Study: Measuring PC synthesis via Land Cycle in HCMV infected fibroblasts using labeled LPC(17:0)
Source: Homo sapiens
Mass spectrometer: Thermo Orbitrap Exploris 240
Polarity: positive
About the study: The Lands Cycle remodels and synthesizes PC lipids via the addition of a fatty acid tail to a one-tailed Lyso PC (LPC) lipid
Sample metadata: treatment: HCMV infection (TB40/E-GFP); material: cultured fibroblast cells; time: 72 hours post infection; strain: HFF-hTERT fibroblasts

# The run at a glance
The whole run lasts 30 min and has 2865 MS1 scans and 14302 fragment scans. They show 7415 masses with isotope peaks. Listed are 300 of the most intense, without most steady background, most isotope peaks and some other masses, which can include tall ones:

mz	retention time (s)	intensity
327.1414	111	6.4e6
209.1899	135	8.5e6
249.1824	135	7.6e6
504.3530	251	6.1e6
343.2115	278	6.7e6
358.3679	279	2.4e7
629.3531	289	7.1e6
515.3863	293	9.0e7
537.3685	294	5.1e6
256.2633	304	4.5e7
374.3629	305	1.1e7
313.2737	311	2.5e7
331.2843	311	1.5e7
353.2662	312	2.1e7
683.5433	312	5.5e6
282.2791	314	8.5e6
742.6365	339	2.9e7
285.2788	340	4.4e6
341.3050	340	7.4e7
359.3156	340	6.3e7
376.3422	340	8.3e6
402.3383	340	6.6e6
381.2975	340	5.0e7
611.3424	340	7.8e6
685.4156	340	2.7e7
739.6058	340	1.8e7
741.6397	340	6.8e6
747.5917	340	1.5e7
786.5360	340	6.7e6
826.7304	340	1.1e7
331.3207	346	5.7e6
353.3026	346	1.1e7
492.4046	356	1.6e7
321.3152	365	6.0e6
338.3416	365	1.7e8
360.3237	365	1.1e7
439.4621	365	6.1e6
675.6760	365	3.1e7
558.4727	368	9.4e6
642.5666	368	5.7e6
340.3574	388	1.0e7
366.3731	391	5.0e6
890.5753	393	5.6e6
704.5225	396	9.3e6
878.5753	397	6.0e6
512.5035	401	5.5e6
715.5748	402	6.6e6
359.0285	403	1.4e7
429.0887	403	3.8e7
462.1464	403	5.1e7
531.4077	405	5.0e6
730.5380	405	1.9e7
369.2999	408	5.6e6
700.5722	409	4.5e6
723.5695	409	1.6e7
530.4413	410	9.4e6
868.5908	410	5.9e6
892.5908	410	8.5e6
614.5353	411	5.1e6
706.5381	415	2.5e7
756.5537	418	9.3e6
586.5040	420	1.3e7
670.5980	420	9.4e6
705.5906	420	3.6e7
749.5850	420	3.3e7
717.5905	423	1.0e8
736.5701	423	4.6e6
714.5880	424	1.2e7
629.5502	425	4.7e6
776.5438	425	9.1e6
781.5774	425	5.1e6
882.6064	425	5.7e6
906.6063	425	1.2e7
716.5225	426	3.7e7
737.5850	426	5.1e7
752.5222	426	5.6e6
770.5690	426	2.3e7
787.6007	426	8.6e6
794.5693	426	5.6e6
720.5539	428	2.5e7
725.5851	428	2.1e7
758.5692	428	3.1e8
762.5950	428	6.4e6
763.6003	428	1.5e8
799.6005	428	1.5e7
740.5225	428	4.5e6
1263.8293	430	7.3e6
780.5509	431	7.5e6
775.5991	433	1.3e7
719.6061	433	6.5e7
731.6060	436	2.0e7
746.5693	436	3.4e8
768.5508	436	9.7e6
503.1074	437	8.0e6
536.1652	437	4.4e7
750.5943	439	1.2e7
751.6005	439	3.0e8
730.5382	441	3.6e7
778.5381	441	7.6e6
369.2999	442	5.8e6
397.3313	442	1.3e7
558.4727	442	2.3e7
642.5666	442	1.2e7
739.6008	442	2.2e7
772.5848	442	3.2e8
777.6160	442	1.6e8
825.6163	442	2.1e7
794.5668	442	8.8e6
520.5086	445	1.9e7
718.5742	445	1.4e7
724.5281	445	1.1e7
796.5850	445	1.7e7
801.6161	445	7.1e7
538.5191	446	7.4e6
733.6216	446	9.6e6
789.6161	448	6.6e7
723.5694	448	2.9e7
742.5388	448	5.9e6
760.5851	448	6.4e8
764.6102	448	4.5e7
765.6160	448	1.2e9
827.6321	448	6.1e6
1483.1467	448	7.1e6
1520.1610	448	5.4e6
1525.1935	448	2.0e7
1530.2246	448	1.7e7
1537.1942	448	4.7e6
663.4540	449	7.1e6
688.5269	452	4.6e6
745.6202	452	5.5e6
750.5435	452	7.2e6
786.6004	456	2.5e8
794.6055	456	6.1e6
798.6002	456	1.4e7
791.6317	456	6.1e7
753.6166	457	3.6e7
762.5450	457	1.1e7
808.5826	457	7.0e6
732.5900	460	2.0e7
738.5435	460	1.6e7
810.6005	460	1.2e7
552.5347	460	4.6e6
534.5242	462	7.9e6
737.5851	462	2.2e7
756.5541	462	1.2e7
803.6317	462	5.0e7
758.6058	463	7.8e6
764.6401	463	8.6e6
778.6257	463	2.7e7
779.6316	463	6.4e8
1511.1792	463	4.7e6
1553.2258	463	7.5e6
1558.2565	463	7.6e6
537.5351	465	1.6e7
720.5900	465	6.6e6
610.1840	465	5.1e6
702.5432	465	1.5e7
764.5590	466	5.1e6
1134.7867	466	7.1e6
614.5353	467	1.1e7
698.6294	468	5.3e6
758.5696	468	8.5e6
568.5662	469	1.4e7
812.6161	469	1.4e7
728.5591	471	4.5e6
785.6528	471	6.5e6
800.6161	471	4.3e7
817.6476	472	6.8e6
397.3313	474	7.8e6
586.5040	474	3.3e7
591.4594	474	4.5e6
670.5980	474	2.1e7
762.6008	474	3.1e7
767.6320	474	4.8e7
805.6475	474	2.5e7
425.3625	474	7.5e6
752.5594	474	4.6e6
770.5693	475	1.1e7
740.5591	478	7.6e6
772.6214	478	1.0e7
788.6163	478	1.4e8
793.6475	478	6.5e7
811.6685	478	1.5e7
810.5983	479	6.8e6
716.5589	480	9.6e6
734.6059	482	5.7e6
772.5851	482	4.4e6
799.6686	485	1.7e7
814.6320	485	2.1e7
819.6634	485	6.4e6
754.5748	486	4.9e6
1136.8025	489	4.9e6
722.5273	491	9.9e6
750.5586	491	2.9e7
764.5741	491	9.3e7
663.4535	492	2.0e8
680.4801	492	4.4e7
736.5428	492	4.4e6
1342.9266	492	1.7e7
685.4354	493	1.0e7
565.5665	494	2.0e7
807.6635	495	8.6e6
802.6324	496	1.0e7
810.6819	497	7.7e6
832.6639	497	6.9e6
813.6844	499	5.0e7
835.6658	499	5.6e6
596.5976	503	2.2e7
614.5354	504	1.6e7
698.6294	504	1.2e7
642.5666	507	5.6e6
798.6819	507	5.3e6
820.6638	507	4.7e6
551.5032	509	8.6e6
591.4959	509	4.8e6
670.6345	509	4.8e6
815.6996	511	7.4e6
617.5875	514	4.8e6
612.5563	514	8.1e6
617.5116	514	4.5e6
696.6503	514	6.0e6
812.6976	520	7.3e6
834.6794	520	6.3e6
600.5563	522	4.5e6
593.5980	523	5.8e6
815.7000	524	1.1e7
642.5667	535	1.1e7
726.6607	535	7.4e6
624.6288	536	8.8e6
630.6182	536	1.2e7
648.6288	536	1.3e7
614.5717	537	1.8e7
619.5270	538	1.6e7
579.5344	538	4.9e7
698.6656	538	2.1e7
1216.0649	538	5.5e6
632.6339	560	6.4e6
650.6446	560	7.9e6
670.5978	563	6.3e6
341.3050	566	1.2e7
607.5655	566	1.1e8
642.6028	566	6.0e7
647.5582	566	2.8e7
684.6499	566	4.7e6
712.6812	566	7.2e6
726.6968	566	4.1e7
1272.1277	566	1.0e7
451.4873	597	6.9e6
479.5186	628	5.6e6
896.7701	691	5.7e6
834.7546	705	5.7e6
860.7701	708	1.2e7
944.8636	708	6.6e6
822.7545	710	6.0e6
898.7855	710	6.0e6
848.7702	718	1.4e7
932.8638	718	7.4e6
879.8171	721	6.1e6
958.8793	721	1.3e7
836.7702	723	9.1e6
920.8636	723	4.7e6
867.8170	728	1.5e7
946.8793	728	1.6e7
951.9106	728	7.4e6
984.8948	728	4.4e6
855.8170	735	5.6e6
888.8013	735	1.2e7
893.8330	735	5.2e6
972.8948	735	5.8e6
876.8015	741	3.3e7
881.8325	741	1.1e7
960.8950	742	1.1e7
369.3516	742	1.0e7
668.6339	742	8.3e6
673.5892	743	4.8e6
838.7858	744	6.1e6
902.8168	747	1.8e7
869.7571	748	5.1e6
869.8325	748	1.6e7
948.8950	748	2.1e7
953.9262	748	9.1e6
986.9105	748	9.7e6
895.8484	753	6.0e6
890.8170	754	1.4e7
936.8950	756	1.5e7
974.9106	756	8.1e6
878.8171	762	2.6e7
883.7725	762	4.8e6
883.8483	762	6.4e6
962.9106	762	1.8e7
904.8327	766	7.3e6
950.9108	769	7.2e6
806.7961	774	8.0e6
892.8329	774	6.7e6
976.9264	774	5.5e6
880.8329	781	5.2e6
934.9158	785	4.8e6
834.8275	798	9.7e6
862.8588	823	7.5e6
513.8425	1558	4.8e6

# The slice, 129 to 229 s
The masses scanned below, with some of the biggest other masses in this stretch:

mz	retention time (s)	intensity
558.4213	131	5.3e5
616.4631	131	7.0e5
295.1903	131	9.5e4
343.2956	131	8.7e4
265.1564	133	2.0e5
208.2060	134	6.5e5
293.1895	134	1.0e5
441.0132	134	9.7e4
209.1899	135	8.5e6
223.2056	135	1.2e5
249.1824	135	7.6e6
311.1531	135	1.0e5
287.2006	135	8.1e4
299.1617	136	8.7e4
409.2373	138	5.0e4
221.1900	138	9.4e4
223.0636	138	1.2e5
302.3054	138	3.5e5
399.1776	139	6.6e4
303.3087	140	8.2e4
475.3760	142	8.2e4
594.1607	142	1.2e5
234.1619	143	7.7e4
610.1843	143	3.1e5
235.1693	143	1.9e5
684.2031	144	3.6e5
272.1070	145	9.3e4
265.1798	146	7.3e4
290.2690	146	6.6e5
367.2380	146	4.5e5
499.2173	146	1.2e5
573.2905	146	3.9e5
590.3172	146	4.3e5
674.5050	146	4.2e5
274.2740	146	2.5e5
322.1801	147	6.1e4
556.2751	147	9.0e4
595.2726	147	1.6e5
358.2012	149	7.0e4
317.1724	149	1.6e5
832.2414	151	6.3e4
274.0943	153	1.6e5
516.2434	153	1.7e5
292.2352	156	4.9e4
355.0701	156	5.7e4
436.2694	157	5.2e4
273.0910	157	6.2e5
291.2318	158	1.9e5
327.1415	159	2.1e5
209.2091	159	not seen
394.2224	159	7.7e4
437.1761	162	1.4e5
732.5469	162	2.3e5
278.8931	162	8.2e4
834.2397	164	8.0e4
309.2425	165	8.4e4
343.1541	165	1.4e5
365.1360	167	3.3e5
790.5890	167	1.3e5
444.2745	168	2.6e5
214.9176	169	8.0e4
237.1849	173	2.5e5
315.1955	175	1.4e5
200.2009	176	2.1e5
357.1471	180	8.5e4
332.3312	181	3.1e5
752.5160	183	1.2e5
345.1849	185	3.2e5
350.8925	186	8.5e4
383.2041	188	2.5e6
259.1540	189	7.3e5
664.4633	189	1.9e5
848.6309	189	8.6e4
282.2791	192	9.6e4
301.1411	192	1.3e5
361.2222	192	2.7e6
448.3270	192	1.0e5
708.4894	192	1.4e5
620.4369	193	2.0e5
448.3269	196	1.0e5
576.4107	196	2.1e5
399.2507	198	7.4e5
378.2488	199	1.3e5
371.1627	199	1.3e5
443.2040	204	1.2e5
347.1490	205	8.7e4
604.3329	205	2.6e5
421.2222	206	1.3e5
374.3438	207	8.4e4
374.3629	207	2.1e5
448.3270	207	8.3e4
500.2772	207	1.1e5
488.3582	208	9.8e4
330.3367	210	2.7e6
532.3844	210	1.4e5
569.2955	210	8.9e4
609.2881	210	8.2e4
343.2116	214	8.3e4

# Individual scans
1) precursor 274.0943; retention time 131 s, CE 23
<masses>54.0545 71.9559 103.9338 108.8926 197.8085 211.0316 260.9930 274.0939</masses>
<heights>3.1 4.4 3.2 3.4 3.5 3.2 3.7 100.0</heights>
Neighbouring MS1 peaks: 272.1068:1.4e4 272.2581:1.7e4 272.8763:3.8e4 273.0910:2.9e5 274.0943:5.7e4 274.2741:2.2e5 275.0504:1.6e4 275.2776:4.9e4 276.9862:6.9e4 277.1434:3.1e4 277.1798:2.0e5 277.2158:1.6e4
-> Best ion formula, uncertain: C19H13O2+. The selected precursor is its M+1 isotope peak. The spectrum may be mixed.

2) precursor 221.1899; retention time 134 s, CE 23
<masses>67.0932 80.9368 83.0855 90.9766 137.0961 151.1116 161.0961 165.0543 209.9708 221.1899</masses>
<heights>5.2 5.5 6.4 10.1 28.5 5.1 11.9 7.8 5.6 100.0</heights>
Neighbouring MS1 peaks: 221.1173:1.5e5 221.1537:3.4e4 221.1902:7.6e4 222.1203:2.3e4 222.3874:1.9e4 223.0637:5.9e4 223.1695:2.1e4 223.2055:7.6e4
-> Best ion formula, uncertain: C15H25O+. The spectrum may be mixed.

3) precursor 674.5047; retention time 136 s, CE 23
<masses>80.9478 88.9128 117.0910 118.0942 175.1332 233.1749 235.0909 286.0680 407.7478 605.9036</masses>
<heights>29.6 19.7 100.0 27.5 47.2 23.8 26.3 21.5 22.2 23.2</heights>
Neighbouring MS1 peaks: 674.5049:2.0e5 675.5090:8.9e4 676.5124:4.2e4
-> Likely PPG (11), CC(O)COC(C)COC(C)COC(C)COC(C)COC(C)COC(C)COC(C)COC(C)COC(C)COC(C)CO (C33H68O12, [M+NH4]+).
Peaks: 233.1749 = C12H25O4+; 175.1332 = C9H19O3+; 117.0910 = C6H13O2+
Structure candidates for C33H68O12 [M+NH4]+, most likely first: PPG (11), CC(O)COC(C)COC(C)COC(C)COC(C)COC(C)COC(C)COC(C)COC(C)COC(C)COC(C)CO (0.82); not listed (0.18)

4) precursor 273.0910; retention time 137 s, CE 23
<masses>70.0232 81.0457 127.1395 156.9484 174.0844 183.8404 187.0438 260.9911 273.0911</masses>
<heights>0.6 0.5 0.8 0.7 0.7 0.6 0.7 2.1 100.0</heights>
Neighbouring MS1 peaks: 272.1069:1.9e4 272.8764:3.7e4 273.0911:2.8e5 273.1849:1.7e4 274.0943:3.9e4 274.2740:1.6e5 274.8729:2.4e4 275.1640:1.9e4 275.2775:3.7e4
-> Best ion formula, uncertain: C19H13O2+. A better scan would help confirm this.

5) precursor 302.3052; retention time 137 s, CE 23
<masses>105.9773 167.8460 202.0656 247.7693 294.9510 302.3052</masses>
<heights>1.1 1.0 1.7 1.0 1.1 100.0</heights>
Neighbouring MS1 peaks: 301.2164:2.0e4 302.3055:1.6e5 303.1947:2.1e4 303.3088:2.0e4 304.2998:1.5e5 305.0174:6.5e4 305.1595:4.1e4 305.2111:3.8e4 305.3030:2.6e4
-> Best ion formula, uncertain: C18H40NO2+.

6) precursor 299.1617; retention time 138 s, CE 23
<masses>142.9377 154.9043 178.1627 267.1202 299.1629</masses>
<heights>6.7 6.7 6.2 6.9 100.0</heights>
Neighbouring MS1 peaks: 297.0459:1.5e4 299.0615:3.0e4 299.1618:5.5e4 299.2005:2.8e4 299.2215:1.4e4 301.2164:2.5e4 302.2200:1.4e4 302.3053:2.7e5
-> Best ion formula, uncertain: C17H24NaO3+. This ion alone may not settle the call. The spectrum may be mixed.

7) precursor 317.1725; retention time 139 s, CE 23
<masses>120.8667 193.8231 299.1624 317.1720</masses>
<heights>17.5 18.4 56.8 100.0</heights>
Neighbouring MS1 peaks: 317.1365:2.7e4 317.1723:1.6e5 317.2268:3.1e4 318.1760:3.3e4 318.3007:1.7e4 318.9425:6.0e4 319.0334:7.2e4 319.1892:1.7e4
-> Best ion formula, uncertain: C17H26NaO4+.
Peaks: 317.1720 = C17H26NaO4+ (precursor); 299.1624 = C17H24NaO3+

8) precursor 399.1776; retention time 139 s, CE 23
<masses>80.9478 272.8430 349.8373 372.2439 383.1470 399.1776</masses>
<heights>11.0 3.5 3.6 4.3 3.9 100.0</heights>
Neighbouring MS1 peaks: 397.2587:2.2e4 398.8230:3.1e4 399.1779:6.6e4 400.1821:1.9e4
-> Best ion formula, uncertain: C21H28NaO6+. A better scan would help confirm this.

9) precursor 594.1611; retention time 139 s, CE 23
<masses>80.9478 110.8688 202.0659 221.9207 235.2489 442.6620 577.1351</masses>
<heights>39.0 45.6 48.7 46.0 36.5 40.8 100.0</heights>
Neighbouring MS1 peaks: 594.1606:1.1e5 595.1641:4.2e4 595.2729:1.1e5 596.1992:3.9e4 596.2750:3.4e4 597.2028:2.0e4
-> Best ion formula, uncertain: C30H28NO12+. A better scan would help confirm this. Some main peaks are unassigned, so the spectrum may be mixed.

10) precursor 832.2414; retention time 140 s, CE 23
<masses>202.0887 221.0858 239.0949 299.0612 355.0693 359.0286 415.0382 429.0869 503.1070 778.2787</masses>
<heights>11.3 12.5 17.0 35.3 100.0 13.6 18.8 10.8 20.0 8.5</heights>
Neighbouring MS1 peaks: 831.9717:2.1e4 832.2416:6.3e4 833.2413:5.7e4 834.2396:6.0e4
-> Reads as siloxane background ion. A better scan would help confirm this.

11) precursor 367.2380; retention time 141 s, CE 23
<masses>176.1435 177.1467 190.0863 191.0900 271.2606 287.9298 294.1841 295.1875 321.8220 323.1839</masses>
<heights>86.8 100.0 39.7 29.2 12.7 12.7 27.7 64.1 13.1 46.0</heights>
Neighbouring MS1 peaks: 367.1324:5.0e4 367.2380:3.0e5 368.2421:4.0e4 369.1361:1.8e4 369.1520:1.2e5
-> Best ion formula, uncertain: C23H31N2O2+. Some main peaks are unassigned, so the spectrum may be mixed.

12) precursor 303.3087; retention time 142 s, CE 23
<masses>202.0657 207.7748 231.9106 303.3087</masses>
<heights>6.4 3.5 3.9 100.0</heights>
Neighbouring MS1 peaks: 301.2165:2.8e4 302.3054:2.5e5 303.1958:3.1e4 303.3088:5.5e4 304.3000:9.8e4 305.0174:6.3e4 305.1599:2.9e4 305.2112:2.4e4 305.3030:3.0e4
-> Best ion formula, uncertain: C18H40NO2+. The selected precursor is its M+1 isotope peak.

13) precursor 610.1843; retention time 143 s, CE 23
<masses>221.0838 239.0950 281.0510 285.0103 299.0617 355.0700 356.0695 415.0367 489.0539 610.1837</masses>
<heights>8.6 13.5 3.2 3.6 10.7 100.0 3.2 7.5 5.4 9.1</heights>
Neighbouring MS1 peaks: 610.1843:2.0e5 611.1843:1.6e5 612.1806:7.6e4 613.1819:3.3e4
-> Reads as siloxane background ion.

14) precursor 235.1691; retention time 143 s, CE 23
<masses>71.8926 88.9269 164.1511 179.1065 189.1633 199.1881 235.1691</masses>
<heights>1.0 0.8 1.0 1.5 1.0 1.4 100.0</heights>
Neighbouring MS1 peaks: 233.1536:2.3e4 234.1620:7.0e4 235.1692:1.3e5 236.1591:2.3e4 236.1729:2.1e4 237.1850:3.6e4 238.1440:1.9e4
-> Best ion formula, uncertain: C15H23O2+.

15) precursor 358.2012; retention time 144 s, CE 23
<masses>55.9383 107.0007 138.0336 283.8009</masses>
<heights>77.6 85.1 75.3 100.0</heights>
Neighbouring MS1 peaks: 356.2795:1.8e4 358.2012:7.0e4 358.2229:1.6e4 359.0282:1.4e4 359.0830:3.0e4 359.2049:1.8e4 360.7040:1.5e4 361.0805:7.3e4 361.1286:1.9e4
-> Best ion formula, uncertain: C21H28NO4+.

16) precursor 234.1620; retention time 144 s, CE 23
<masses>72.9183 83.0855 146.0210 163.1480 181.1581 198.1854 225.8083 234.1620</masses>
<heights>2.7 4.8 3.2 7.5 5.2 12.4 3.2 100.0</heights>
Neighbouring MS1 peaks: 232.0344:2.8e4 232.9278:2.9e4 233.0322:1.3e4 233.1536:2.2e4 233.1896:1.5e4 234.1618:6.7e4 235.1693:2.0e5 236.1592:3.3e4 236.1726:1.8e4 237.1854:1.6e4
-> Best ion formula, uncertain: C12H25ClNO+. A better scan would help confirm this.

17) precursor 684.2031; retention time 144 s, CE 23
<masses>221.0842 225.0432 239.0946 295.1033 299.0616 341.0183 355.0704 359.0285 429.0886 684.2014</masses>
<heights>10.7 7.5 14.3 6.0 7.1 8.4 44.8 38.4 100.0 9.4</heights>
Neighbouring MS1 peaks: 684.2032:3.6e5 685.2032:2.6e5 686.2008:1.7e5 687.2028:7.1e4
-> Reads as siloxane background ion.

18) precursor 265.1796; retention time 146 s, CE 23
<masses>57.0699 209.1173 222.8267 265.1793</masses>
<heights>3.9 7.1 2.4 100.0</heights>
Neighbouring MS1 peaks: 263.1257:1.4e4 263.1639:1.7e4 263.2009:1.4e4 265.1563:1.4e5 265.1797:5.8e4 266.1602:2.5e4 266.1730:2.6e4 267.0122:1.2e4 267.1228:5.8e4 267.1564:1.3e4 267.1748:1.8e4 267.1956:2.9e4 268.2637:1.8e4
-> C16H25O3+; most likely C16H24O3 as [M+H]+. No structure assigned. The spectrum may be mixed.
Peaks: 265.1793 = C16H25O3+ (precursor); 209.1173 = C12H17O3+; 57.0699 = C4H9+
Structure candidates for C16H24O3 [M+H]+, most likely first: Methyl 3,5-di-tert-butyl-4-hydroxybenzoate, COC(=O)c1cc(C(C)(C)C)c(O)c(C(C)(C)C)c1 (0.37); 2,2-dimethyl-7-pentyl-3,6,7,8-tetrahydrochromene-4,5-dione, CCCCCC1CC(=O)C2=C(C1)OC(C)(C)CC2=O (0.04); not listed (0.59)

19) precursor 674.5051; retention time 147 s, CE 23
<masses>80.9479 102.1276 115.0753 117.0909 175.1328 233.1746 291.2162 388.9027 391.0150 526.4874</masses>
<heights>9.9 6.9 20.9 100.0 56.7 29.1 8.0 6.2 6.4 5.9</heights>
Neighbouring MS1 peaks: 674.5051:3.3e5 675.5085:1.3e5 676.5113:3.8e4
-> Tentatively PPG (11), CC(O)COC(C)COC(C)COC(C)COC(C)COC(C)COC(C)COC(C)COC(C)COC(C)COC(C)CO (C33H68O12, [M+NH4]+).
Peaks: 291.2162 = C15H31O5+; 233.1746 = C12H25O4+; 175.1328 = C9H19O3+; 117.0909 = C6H13O2+; 115.0753 = C6H11O2+
Structure candidates for C33H68O12 [M+NH4]+, most likely first: PPG (11), CC(O)COC(C)COC(C)COC(C)COC(C)COC(C)COC(C)COC(C)COC(C)COC(C)COC(C)CO (0.68); not listed (0.32)

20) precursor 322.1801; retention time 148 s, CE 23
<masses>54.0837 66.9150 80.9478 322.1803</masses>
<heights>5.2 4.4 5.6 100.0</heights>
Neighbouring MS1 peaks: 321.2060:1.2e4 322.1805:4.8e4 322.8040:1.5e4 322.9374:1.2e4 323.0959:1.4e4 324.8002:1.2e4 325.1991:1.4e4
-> Best ion formula, uncertain: C21H24NO2+. A better scan would help confirm this.

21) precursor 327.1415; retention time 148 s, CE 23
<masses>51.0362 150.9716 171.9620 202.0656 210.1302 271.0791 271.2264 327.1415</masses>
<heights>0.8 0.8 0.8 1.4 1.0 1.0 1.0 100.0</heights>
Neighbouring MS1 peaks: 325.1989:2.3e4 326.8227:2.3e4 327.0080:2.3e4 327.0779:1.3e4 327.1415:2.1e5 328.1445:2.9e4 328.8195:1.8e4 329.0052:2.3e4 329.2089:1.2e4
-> Best ion formula, uncertain: C14H24NaO7+. A better scan would help confirm this.

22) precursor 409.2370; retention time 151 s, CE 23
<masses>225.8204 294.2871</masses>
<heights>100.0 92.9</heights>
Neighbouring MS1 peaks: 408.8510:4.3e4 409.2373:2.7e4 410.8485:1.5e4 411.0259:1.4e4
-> Best ion formula, uncertain: C26H33O4+. A better scan would help confirm this. The spectrum may be mixed.

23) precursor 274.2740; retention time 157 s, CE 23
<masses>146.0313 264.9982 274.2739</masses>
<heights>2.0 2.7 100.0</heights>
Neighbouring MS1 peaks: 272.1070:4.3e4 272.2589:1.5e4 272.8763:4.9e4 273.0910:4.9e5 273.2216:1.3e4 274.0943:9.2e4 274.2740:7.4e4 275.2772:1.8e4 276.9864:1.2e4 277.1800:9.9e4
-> Best ion formula, uncertain: C16H36NO2+. A better scan would help confirm this. The spectrum may be mixed.

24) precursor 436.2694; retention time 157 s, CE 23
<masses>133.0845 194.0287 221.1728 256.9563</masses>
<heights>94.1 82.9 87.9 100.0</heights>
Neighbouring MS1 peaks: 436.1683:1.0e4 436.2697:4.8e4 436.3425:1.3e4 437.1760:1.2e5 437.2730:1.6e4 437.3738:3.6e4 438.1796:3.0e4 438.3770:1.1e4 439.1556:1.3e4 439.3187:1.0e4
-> Best ion formula, uncertain: C24H38NO6+. This ion alone may not settle the call.

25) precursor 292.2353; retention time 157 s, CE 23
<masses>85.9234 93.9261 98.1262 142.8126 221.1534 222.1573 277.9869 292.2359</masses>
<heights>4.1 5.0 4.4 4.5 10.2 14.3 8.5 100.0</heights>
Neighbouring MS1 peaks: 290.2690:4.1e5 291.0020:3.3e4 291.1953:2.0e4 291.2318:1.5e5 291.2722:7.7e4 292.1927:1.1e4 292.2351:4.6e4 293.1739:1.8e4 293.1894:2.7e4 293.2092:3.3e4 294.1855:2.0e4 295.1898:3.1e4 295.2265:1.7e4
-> Best ion formula, uncertain: C19H31O2+. The selected precursor is its M+1 isotope peak.

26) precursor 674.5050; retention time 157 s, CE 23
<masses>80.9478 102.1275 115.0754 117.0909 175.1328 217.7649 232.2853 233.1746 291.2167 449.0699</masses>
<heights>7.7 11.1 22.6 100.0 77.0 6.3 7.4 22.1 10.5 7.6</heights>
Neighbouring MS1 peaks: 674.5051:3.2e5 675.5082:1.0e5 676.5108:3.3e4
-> Tentatively PPG (11), CC(O)COC(C)COC(C)COC(C)COC(C)COC(C)COC(C)COC(C)COC(C)COC(C)COC(C)CO (C33H68O12, [M+NH4]+).
Peaks: 291.2167 = C15H31O5+; 233.1746 = C12H25O4+; 175.1328 = C9H19O3+; 117.0909 = C6H13O2+; 115.0754 = C6H11O2+
Structure candidates for C33H68O12 [M+NH4]+, most likely first: PPG (11), CC(O)COC(C)COC(C)COC(C)COC(C)COC(C)COC(C)COC(C)COC(C)COC(C)COC(C)CO (0.69); not listed (0.31)

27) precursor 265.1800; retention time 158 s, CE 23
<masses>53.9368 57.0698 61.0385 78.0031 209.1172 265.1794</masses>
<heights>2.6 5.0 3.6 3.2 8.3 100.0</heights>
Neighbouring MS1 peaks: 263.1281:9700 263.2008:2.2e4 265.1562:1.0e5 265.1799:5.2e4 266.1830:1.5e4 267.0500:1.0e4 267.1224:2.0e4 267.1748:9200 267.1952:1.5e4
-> Best ion formula, uncertain: C16H25O3+. The spectrum may be mixed.
Peaks: 265.1794 = C16H25O3+ (precursor); 209.1172 = C12H17O3+; 57.0698 = C4H9+
Structure candidates for C16H24O3 [M+H]+, most likely first: Methyl 3,5-di-tert-butyl-4-hydroxybenzoate, COC(=O)c1cc(C(C)(C)C)c(O)c(C(C)(C)C)c1 (0.28); (2,5-ditert-butyl-4-hydroxyphenyl) acetate, CC(=O)Oc1cc(C(C)(C)C)c(O)cc1C(C)(C)C (0.04); (2,4-ditert-butylphenyl) methyl carbonate, COC(=O)Oc1ccc(C(C)(C)C)cc1C(C)(C)C (0.03); not listed (0.65)

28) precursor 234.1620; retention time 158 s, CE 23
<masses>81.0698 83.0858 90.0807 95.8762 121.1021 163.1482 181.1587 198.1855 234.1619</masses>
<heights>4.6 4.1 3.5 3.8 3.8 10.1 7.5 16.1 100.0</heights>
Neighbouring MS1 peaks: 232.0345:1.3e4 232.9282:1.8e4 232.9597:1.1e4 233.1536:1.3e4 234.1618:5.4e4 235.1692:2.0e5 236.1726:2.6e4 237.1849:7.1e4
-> Best ion formula, uncertain: C12H25ClNO+. A better scan would help confirm this.

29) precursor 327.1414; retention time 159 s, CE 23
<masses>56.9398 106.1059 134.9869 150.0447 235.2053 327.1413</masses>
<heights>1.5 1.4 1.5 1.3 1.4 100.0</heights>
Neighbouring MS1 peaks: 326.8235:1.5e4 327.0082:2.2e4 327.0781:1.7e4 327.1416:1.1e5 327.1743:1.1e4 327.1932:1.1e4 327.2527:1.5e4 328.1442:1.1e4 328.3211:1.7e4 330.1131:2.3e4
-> Best ion formula, uncertain: C14H24NaO7+. A better scan would help confirm this.

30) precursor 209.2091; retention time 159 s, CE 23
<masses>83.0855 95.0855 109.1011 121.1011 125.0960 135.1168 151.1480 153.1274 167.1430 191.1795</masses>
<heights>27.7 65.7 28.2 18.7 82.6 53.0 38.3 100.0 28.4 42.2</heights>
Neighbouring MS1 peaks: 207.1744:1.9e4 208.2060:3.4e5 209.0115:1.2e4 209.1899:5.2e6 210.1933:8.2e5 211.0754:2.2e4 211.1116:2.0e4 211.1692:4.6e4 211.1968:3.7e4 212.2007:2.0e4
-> Best ion formula, uncertain: C14H26N+. The selected precursor is its M+1 isotope peak.

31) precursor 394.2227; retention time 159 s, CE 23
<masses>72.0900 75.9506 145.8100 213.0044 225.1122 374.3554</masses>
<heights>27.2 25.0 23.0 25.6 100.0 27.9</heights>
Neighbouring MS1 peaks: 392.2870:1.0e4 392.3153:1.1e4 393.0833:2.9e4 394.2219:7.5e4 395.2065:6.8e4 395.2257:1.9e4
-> Ranked ion formulas (unconfirmed): C19H34ClN3NaO2+ 0.55. The first would be C19H34ClN3O2 as [M+Na]+.

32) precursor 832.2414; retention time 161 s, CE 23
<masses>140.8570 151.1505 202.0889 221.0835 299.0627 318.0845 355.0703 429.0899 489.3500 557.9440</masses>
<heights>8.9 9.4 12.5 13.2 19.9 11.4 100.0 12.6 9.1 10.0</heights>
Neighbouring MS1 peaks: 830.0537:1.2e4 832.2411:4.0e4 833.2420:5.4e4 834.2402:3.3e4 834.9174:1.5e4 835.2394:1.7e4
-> Reads as siloxane background ion. A better scan would help confirm this.

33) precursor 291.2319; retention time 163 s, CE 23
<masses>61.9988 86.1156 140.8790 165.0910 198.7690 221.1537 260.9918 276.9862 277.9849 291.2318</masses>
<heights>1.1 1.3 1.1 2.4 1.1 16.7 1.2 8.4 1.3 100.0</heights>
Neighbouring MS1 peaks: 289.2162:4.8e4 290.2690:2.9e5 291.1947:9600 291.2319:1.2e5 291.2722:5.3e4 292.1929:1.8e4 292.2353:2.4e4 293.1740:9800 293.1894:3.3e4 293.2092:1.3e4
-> Best ion formula, uncertain: C19H31O2+. A better scan would help confirm this.
Peaks: 291.2318 = C19H31O2+ (precursor); 221.1537 = C14H21O2+; 165.0910 = C10H13O2+

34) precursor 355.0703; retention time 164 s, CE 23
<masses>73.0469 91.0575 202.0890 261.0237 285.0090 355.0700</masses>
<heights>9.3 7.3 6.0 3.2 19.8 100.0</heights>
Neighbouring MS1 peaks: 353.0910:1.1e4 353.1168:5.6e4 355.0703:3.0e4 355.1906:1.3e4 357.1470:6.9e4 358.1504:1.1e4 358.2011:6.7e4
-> Reads as siloxane background ion. A better scan would help confirm this.

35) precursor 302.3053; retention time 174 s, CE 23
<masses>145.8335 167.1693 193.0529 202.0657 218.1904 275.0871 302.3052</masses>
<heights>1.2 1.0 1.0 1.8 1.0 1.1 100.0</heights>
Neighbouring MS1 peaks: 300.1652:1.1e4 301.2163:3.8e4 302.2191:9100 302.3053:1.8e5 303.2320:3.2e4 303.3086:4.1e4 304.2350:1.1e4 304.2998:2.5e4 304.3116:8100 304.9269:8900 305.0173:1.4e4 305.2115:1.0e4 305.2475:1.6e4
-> Best ion formula, uncertain: C18H40NO2+.

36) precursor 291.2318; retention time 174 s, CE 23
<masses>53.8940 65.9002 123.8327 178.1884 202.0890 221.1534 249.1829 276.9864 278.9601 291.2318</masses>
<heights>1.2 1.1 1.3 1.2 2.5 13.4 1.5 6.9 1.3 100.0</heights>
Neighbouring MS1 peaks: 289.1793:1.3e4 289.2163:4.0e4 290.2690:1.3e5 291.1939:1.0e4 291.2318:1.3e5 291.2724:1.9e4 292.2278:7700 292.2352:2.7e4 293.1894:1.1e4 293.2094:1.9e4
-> Best ion formula, uncertain: C19H31O2+.
Peaks: 291.2318 = C19H31O2+ (precursor); 221.1534 = C14H21O2+

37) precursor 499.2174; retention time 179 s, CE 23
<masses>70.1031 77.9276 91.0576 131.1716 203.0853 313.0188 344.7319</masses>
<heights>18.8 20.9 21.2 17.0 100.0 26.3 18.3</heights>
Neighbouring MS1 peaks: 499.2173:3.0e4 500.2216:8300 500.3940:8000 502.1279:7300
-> Ranked ion formulas (unconfirmed): C26H32FN4O3S+ 0.62; C24H35O11+ 0.37. The first would be C26H31FN4O3S as [M+H]+.

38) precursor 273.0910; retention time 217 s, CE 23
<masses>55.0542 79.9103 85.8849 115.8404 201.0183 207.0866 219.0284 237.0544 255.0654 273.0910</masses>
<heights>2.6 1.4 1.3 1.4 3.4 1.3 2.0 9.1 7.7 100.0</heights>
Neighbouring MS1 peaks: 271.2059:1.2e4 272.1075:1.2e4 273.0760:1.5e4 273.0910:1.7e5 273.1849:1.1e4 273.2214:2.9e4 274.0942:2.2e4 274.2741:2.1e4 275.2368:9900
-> Best ion formula, uncertain: C19H13O2+. A better scan would help confirm this.

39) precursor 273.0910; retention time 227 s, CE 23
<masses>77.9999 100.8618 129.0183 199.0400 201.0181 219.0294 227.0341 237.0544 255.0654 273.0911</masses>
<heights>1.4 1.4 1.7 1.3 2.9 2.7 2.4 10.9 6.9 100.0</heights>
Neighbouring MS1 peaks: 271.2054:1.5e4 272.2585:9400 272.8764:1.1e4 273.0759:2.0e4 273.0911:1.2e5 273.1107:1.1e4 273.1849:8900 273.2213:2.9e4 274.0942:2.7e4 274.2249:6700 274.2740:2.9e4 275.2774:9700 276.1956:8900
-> Best ion formula, uncertain: C19H13O2+. A better scan would help confirm this.

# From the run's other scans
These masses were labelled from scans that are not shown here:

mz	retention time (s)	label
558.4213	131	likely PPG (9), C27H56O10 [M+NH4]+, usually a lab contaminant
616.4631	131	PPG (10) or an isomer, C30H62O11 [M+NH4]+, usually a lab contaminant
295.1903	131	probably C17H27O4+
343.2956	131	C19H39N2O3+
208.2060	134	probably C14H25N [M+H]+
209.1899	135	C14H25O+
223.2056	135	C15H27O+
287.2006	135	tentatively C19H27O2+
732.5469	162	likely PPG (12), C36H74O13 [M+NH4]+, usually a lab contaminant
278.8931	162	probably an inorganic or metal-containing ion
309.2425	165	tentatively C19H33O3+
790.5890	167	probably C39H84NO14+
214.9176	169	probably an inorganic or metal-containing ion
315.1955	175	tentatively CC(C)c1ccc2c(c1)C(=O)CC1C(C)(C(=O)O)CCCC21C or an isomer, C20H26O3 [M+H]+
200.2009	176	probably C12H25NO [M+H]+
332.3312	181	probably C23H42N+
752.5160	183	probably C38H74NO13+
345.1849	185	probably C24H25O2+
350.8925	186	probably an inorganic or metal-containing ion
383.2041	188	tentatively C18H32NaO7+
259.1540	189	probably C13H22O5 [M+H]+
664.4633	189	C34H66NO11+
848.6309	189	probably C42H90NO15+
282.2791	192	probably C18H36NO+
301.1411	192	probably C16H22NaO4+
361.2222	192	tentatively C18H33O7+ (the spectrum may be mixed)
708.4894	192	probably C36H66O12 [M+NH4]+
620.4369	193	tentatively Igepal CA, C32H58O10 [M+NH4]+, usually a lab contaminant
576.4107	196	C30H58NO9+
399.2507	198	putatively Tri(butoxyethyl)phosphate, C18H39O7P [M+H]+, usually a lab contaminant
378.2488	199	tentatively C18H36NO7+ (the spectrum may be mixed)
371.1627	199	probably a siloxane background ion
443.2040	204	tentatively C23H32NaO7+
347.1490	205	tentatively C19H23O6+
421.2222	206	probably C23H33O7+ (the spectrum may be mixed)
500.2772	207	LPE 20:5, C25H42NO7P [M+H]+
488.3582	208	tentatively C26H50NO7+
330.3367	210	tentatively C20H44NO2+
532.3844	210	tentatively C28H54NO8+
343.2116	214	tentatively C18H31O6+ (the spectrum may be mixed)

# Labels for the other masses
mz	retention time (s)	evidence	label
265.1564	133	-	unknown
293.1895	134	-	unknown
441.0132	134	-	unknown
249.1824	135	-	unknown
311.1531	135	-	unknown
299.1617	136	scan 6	tentatively C17H24NaO3+ (the spectrum may be mixed)
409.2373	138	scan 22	tentatively C26H33O4+ (the spectrum may be mixed)
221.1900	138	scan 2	tentatively C15H25O+ (the spectrum may be mixed)
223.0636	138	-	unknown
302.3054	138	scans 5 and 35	tentatively C18H40NO2+
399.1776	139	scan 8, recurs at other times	tentatively C21H28NaO6+ (perhaps background, or a peak's tail)
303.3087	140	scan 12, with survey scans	probably an isotope peak of 302.3054
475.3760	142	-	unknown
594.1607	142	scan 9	tentatively C30H28NO12+ (the spectrum may be mixed)
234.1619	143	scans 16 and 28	tentatively C12H25ClNO+
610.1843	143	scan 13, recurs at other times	probably a siloxane background ion (perhaps background, or a peak's tail)
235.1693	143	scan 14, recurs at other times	tentatively C15H23O2+ (perhaps background, or a peak's tail)
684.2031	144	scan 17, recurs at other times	probably a siloxane background ion (perhaps background, or a peak's tail)
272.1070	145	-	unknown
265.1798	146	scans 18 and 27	probably C16H24O3 [M+H]+ (the spectrum may be mixed)
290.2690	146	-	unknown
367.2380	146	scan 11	tentatively C23H31N2O2+ (the spectrum may be mixed)
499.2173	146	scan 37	unknown
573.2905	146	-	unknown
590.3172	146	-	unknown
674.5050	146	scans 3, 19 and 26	likely PPG (11), C33H68O12 [M+NH4]+, usually a lab contaminant
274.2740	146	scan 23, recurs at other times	tentatively C16H36NO2+ (the spectrum may be mixed) (perhaps background, or a peak's tail)
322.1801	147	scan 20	tentatively C21H24NO2+
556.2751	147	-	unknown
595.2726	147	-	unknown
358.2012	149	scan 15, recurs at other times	tentatively C21H28NO4+ (perhaps background, or a peak's tail)
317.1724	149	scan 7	tentatively C17H26NaO4+
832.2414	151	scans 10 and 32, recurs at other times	probably a siloxane background ion (perhaps background, or a peak's tail)
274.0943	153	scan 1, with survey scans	probably an isotope peak of 273.0910
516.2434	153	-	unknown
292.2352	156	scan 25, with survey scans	probably an isotope peak of 291.2318
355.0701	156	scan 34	probably a siloxane background ion
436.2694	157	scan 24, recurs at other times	tentatively C24H38NO6+ (perhaps background, or a peak's tail)
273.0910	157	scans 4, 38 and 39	tentatively C19H13O2+
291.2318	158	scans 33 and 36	tentatively C19H31O2+
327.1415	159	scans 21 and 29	tentatively C14H24NaO7+
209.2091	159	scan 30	perhaps an isotope peak of C14H26N+ (not in the survey scan, so doubtful)
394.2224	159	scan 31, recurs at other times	unknown (perhaps background, or a peak's tail)
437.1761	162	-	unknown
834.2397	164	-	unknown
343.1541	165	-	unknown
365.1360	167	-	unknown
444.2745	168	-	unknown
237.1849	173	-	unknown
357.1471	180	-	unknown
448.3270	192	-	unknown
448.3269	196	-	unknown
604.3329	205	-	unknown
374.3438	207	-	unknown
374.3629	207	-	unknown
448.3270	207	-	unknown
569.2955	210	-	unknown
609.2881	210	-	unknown